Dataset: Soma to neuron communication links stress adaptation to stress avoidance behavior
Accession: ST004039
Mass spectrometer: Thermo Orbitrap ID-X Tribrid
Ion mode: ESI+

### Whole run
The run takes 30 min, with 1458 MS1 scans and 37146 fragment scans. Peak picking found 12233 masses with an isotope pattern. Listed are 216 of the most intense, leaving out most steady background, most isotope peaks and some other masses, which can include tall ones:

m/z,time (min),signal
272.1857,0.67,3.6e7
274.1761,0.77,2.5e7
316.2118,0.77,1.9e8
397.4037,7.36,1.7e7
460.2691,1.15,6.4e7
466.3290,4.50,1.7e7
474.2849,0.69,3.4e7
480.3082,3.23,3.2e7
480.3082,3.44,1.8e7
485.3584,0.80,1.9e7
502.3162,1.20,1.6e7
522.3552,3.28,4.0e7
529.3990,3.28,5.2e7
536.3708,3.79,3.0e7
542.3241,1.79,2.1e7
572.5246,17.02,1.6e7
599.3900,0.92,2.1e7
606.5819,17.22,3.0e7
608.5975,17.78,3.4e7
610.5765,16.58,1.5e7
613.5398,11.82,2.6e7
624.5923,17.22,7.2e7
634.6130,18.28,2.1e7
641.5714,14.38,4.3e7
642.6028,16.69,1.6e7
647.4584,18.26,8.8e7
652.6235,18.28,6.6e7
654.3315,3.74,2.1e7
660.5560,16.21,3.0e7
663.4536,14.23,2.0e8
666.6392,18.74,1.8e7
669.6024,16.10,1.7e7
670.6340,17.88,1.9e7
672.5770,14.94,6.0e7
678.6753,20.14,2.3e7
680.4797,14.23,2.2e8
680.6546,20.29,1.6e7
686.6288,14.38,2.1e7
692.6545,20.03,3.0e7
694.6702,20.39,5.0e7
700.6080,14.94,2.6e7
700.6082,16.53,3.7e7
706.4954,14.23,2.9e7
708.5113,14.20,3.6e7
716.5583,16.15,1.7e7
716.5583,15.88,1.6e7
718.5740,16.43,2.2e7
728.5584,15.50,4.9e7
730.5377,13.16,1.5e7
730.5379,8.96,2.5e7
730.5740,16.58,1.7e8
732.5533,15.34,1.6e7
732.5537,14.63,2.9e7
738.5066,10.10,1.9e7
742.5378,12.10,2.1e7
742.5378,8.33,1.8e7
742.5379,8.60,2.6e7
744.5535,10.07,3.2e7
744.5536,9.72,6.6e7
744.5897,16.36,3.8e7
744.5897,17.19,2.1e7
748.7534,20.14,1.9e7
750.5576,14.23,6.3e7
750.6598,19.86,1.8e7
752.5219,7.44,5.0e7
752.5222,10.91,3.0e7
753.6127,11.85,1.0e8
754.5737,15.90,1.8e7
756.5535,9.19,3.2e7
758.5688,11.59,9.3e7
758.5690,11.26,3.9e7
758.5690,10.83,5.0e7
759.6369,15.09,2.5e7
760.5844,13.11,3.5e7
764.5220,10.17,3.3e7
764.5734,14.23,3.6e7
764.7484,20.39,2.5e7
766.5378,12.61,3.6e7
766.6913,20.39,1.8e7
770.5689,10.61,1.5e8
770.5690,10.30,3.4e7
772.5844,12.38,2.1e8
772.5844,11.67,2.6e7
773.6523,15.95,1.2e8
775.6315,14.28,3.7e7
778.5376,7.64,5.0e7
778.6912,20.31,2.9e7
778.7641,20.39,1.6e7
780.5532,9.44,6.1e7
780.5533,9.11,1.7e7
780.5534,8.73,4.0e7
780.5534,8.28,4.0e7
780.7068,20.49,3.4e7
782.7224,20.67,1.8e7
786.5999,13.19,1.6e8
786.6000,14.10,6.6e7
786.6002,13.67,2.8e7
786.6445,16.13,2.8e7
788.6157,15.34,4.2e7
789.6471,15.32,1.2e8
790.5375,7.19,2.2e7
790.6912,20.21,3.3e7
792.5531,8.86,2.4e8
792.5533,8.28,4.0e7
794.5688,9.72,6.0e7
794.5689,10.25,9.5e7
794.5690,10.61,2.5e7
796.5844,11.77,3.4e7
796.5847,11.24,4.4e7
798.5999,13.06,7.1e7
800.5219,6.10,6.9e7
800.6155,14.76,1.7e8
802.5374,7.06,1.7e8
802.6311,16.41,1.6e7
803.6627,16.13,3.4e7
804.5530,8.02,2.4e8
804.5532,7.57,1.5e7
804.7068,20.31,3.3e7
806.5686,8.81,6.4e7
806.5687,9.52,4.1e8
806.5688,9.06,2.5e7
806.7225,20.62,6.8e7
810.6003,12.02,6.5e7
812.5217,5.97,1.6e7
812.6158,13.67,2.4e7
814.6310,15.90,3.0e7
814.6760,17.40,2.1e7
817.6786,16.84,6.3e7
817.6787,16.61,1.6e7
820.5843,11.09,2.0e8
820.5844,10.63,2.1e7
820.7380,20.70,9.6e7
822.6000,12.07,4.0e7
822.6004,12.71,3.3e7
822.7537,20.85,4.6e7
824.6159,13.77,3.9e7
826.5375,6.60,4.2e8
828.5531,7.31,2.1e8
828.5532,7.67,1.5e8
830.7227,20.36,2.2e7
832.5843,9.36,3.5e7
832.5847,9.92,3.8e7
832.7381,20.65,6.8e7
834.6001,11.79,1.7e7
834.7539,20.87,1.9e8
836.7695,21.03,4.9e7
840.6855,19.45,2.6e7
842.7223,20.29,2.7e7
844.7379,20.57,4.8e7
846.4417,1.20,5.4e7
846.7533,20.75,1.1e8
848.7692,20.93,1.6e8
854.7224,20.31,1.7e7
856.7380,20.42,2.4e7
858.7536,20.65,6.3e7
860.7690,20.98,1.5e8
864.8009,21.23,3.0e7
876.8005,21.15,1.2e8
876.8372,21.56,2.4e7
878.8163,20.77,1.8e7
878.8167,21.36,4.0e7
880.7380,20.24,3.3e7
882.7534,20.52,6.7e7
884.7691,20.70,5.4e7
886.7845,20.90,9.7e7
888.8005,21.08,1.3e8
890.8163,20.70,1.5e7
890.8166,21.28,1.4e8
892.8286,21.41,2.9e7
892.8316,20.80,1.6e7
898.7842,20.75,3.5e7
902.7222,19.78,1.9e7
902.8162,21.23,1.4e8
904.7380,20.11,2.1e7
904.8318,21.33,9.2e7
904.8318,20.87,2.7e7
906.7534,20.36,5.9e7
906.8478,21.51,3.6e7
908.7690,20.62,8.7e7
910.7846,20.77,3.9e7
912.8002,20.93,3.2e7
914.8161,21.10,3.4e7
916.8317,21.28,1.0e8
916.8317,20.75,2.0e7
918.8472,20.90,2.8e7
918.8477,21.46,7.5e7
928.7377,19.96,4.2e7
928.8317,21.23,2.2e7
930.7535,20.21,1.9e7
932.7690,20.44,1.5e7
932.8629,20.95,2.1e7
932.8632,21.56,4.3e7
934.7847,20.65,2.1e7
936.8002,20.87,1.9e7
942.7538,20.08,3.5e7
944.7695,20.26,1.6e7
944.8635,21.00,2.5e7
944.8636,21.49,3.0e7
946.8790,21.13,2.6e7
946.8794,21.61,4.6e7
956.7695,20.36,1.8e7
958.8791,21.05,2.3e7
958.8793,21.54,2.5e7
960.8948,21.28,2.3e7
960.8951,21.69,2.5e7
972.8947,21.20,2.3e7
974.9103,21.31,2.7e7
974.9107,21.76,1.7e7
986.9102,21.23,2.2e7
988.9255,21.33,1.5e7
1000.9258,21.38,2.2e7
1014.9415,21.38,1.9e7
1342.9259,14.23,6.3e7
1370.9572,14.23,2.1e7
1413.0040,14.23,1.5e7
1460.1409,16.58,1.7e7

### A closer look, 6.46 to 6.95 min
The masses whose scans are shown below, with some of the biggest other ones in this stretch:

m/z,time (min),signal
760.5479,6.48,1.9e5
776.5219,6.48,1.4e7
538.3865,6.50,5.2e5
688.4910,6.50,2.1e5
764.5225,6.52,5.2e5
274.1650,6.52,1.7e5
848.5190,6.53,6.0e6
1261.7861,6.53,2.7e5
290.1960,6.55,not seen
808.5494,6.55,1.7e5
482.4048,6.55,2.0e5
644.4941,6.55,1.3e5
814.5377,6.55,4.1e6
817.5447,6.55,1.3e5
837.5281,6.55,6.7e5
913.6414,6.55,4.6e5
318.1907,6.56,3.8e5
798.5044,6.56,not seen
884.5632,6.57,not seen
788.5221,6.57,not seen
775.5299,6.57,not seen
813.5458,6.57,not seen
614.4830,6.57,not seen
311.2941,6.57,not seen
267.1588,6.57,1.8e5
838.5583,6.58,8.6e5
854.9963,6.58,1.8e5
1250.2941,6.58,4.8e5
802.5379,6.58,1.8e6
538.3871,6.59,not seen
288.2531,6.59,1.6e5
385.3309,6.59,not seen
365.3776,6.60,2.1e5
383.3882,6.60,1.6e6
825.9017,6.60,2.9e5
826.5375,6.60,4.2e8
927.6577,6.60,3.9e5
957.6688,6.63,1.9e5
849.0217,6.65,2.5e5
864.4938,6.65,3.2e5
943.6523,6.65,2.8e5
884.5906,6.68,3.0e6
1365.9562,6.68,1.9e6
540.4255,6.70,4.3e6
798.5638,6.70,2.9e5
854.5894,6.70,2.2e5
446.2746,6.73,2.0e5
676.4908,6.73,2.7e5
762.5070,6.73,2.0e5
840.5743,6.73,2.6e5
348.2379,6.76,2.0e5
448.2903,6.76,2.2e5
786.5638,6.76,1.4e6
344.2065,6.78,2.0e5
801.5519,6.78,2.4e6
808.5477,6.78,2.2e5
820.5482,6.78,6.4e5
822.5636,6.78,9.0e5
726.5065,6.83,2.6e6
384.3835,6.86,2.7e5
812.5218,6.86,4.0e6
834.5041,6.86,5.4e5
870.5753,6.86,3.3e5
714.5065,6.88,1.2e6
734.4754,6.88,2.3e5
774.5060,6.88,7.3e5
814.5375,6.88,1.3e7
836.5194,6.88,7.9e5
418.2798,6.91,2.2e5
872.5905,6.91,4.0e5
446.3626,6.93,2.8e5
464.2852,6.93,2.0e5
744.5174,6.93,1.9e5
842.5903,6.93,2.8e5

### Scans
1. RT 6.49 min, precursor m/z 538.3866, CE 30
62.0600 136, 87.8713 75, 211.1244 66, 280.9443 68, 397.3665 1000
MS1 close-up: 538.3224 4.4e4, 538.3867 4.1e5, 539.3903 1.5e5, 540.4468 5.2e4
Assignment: Lipid: LPE 22:0 (C27H56NO7P, [M+H]+).
Fragment ions:
- 62.0600 = C2H8NO+
- 397.3665 = C25H49O3+

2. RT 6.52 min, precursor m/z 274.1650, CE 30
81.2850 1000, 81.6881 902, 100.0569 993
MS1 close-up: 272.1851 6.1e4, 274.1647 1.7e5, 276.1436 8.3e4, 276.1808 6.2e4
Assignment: The ion is C13H24NO5+. This scan alone may not settle the call. Some main peaks are unassigned, so the spectrum may be mixed.

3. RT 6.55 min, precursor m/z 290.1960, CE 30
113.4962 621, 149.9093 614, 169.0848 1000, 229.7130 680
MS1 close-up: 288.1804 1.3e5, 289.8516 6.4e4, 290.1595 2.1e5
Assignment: Best ion formula, uncertain: C14H28NO5+. This scan alone may not settle the call. Some main peaks are unassigned, so the spectrum may be mixed.

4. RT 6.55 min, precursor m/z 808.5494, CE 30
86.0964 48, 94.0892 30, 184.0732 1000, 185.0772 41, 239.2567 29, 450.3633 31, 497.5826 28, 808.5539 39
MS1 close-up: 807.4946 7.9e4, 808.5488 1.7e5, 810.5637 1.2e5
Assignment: Best ion formula, uncertain: C45H79NO9P+.
Fragment ions:
- 86.0964 = C5H12N+
- 184.0732 = C5H15NO4P+
- 808.5539 = C45H79NO9P+ (precursor)

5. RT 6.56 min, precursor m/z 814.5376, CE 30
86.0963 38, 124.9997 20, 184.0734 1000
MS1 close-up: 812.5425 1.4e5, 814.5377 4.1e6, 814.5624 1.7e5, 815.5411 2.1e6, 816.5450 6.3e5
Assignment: Best ion formula, uncertain: C47H77NO8P+.
Fragment ions:
- 184.0734 = C5H15NO4P+

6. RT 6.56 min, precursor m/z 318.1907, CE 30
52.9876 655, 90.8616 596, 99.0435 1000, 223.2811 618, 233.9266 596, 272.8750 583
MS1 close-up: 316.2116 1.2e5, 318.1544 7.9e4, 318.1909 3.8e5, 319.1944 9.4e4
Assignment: Best ion formula, uncertain: C15H28NO6+. This scan alone may not settle the call. Some main peaks are unassigned, so the spectrum may be mixed.

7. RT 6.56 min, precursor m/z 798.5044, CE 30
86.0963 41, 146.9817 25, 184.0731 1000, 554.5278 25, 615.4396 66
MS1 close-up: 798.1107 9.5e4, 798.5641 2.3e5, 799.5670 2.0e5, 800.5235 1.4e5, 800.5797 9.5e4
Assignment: The ion is C44H74NNaO8P+. Likely class: Glycerophospholipids. This ion alone may not settle the call.
Fragment ions:
- 86.0963 = C5H12N+
- 615.4396 = C41H59O4+

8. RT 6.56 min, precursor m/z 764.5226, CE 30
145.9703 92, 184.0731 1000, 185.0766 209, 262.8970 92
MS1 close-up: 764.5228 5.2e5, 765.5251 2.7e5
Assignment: C43H75NO8P+; most likely C43H74NO8P as [M+H]+. No structure assigned. Likely class: Glycerophospholipids.
Fragment ions:
- 184.0731 = C5H15NO4P+

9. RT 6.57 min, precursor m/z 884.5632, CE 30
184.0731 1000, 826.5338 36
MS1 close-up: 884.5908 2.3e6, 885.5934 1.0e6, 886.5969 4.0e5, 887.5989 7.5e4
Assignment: Best ion formula, uncertain: C45H84NNaO12P+. This ion alone may not settle the call.

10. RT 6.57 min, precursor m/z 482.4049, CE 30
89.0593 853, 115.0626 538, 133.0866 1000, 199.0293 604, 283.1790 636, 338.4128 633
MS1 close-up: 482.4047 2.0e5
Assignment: The ion is C25H56NO7+. Likely class: Organooxygen compounds. This scan alone may not settle the call.

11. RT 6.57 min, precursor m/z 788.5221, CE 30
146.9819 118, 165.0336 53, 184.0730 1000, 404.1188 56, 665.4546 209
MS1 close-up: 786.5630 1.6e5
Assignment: Best ion formula, uncertain: C45H75NO8P+. This scan alone may not settle the call.
Fragment ions:
- 184.0730 = C5H15NO4P+

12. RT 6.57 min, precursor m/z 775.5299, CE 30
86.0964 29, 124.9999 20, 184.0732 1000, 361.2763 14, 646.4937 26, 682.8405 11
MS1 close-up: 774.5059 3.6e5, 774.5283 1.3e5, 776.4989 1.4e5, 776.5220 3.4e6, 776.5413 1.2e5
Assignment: A weak lead: PS 35:2, C41H76NO10P, [M+H]+. What was isolated is the M+1 isotope of that ion.

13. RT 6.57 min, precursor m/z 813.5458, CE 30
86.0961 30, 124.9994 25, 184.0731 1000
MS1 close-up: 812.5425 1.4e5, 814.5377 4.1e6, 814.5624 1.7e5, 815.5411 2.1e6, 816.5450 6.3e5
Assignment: The ion is C44H79NO10P+. Likely class: Glycerophospholipids. What was isolated is the M+1 isotope of that ion.

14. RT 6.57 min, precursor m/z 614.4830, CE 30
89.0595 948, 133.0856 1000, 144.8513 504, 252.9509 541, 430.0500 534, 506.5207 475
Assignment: Best ion formula, uncertain: C31H68NO10+. Some main peaks are unassigned, so the spectrum may be mixed.

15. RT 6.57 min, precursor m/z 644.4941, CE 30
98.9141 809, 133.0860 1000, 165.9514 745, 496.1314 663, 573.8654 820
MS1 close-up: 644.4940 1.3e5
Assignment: C32H70NO11+; most likely C32H66O11 as [M+NH4]+. No structure assigned. Some main peaks are unassigned, so the spectrum may be mixed.

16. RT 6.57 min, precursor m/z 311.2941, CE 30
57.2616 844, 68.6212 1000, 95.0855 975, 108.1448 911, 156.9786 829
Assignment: Best ion formula, uncertain: C20H39O2+. Some main peaks are unassigned, so the spectrum may be mixed.

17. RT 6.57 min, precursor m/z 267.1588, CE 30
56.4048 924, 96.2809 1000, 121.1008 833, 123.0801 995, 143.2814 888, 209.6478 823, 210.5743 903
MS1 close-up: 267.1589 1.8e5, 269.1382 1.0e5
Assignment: The ion is C15H23O4+. Some main peaks are unassigned, so the spectrum may be mixed.

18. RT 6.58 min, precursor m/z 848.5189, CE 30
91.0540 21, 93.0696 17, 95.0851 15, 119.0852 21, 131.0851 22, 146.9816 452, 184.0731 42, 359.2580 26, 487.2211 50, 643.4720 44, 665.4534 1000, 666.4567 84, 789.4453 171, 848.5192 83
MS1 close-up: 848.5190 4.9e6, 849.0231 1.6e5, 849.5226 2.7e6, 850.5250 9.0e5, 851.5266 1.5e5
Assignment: Likely the lipid PC 40:10 (C48H76NO8P, [M+Na]+).
Fragment ions:
- 146.9816 = C2H5NaO4P+
- 487.2211 = C25H37NaO6P+
- 643.4720 = C43H63O4+
- 789.4453 = C45H67NaO8P+ loss of C3H9N
- 848.5192 = C48H76NNaO8P+ (precursor)

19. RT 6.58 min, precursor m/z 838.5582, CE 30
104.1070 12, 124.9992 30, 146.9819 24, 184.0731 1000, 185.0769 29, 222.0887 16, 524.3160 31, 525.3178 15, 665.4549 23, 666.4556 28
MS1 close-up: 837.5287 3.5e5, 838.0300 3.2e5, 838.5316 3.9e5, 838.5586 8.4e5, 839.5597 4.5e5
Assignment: The ion is C46H81NO10P+. Likely class: Glycerophospholipids.
Fragment ions:
- 184.0731 = C5H15NO4P+

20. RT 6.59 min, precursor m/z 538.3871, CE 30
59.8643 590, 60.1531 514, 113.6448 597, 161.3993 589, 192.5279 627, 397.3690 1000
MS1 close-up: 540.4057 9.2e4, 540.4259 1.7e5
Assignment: The ion is C27H57NO7P+. This scan alone may not settle the call. Some main peaks are unassigned, so the spectrum may be mixed.

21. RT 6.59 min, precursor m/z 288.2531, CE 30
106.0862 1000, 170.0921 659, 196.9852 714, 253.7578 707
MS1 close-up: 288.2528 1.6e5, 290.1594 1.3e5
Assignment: C16H34NO3+; most likely C16H33NO3 as [M+H]+. No structure assigned. Some main peaks are unassigned, so the spectrum may be mixed.

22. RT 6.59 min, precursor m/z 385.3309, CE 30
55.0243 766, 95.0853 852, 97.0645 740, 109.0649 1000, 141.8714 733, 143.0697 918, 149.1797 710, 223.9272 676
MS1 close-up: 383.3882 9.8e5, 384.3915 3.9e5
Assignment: Best ion formula, uncertain: C23H45O4+.
Fragment ions:
- 95.0853 = C7H11+
- 97.0645 = C6H9O+
- 109.0649 = C7H9O+
- 143.0697 = C7H11O3+
Structure candidates for C23H44O4 [M+H]+, most likely first:
- 7-hexadecan-8-yloxy-7-oxoheptanoic acid, CCCCCCCCC(CCCCCCC)OC(=O)CCCCCC(=O)O: 0.16
- not listed: 0.84

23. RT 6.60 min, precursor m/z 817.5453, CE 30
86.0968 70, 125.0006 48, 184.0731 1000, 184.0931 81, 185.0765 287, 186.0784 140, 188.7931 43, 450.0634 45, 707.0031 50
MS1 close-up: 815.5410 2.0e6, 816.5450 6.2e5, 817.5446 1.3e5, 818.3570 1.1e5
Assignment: The ion is C44H79N2NaO8P+. This ion alone may not settle the call.
Fragment ions:
- 86.0968 = C5H12N+
- 184.0931 = C7H15NNaO3+

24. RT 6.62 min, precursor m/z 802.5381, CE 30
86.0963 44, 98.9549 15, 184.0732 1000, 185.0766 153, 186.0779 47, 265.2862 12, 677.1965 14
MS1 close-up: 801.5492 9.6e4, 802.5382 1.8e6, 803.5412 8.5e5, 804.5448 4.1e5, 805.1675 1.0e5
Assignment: Fragments are those of a phosphatidylcholine. Mass fits PC 38:8, C46H76NO8P, as [M+H]+.
Fragment ions:
- 86.0963 = C5H12N+
- 184.0732 = C5H15NO4P+

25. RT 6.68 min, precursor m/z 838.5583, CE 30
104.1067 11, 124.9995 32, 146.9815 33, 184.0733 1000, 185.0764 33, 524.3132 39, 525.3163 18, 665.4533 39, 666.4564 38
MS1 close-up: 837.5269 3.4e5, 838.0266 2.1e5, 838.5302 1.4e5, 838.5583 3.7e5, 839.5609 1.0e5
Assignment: The ion is C46H81NO10P+. Likely class: Glycerophospholipids.
Fragment ions:
- 184.0733 = C5H15NO4P+

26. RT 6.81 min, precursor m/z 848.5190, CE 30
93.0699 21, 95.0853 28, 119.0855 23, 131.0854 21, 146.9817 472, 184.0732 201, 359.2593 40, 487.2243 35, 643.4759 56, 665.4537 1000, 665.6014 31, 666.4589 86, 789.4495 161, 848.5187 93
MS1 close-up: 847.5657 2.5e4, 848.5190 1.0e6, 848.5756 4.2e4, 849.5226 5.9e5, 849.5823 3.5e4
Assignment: A weak lead: PC 40:10, C48H76NO8P, [M+Na]+.
Fragment ions:
- 146.9817 = C2H5NaO4P+
- 848.5187 = C48H76NNaO8P+ (precursor)

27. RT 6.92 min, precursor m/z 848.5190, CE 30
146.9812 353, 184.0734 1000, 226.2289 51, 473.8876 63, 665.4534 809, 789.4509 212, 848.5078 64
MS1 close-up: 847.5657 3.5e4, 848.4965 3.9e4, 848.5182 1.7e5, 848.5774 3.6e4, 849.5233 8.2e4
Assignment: The ion is C48H76NNaO8P+. Likely class: Glycerophospholipids.
Fragment ions:
- 146.9812 = C2H5NaO4P+

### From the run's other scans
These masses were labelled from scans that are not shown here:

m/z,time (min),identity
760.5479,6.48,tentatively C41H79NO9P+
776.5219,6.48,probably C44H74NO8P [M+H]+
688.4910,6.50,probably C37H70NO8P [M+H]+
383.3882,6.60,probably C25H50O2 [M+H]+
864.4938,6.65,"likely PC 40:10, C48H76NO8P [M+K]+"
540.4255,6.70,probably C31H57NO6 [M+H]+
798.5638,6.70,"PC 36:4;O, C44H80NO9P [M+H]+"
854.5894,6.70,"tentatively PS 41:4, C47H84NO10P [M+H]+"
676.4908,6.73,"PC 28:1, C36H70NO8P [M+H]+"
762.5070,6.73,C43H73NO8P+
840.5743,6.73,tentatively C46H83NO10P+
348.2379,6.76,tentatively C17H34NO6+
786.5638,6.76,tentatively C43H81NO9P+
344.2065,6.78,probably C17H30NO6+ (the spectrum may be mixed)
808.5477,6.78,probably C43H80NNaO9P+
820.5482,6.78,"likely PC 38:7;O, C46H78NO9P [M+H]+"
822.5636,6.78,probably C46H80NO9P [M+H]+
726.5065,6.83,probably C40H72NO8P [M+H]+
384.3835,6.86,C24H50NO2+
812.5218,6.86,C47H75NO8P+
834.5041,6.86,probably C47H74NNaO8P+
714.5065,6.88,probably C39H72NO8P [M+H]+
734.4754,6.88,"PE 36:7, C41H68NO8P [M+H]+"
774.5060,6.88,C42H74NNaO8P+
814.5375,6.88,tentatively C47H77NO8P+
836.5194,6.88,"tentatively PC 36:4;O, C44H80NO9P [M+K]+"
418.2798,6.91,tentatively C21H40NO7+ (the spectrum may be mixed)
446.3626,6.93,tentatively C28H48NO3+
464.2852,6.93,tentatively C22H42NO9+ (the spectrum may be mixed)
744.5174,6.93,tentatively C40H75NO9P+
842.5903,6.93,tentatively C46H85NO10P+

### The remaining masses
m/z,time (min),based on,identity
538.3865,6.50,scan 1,"LPE 22:0, C27H56NO7P [M+H]+"
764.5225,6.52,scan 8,probably C43H74NO8P [M+H]+
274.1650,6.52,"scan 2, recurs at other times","probably C13H24NO5+ (the spectrum may be mixed) (perhaps background, or a peak's tail)"
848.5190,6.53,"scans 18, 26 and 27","likely PC 40:10, C48H76NO8P [M+Na]+"
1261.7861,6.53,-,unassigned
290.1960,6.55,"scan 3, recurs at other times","tentatively C14H28NO5+ (the spectrum may be mixed) (not in the survey scan, so doubtful) (perhaps background, or a peak's tail)"
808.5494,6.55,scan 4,tentatively C45H79NO9P+
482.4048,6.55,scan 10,probably C25H56NO7+
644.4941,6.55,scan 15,probably C32H66O11 [M+NH4]+ (the spectrum may be mixed)
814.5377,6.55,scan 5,tentatively C47H77NO8P+
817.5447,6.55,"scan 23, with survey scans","probably an isotope peak of 814.5377, and not the ion that its scan alone suggests"
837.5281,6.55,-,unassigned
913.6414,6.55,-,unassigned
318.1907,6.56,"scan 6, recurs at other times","tentatively C15H28NO6+ (the spectrum may be mixed) (perhaps background, or a peak's tail)"
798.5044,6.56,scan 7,"probably C44H74NNaO8P+ (not in the survey scan, so doubtful)"
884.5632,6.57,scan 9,"tentatively C45H84NNaO12P+ (not in the survey scan, so doubtful)"
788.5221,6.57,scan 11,"tentatively C45H75NO8P+ (not in the survey scan, so doubtful)"
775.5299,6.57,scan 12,"perhaps an isotope peak of C41H77NO10P+ (not in the survey scan, so doubtful)"
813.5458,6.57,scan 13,"perhaps an isotope peak of C44H79NO10P+ (not in the survey scan, so doubtful)"
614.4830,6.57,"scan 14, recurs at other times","tentatively C31H68NO10+ (the spectrum may be mixed) (not in the survey scan, so doubtful) (perhaps background, or a peak's tail)"
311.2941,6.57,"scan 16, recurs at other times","tentatively C20H39O2+ (the spectrum may be mixed) (not in the survey scan, so doubtful) (perhaps background, or a peak's tail)"
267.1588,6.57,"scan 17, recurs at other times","probably C15H23O4+ (the spectrum may be mixed) (perhaps background, or a peak's tail)"
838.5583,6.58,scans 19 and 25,C46H81NO10P+
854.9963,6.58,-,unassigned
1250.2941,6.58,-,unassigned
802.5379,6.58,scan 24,"PC 38:8, C46H76NO8P [M+H]+"
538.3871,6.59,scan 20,"probably C27H57NO7P+ (the spectrum may be mixed) (not in the survey scan, so doubtful)"
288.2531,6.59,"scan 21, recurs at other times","probably C16H33NO3 [M+H]+ (the spectrum may be mixed) (perhaps background, or a peak's tail)"
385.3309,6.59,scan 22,"tentatively C23H45O4+ (not in the survey scan, so doubtful)"
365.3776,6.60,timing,probably [M+H-H2O]+ of the molecule that gives 383.3882 (C25H50O2)
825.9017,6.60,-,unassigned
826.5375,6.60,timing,probably [M+H]+ of the molecule that gives 848.5190 (likely PC 40:10)
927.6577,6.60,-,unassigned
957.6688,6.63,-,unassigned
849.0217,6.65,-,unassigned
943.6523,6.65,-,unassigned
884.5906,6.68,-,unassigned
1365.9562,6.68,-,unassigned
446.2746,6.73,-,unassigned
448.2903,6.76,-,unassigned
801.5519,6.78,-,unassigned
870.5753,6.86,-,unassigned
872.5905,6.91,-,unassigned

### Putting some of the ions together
- At 6.53 min, 2 masses probably come from one molecule, likely PC 40:10 (C48H76NO8P): 848.5190 [M+Na]+ and 826.5375 [M+H]+.
- At 6.60 min, 2 masses probably come from one molecule, C25H50O2: 383.3882 [M+H]+ and 365.3776 [M+H-H2O]+.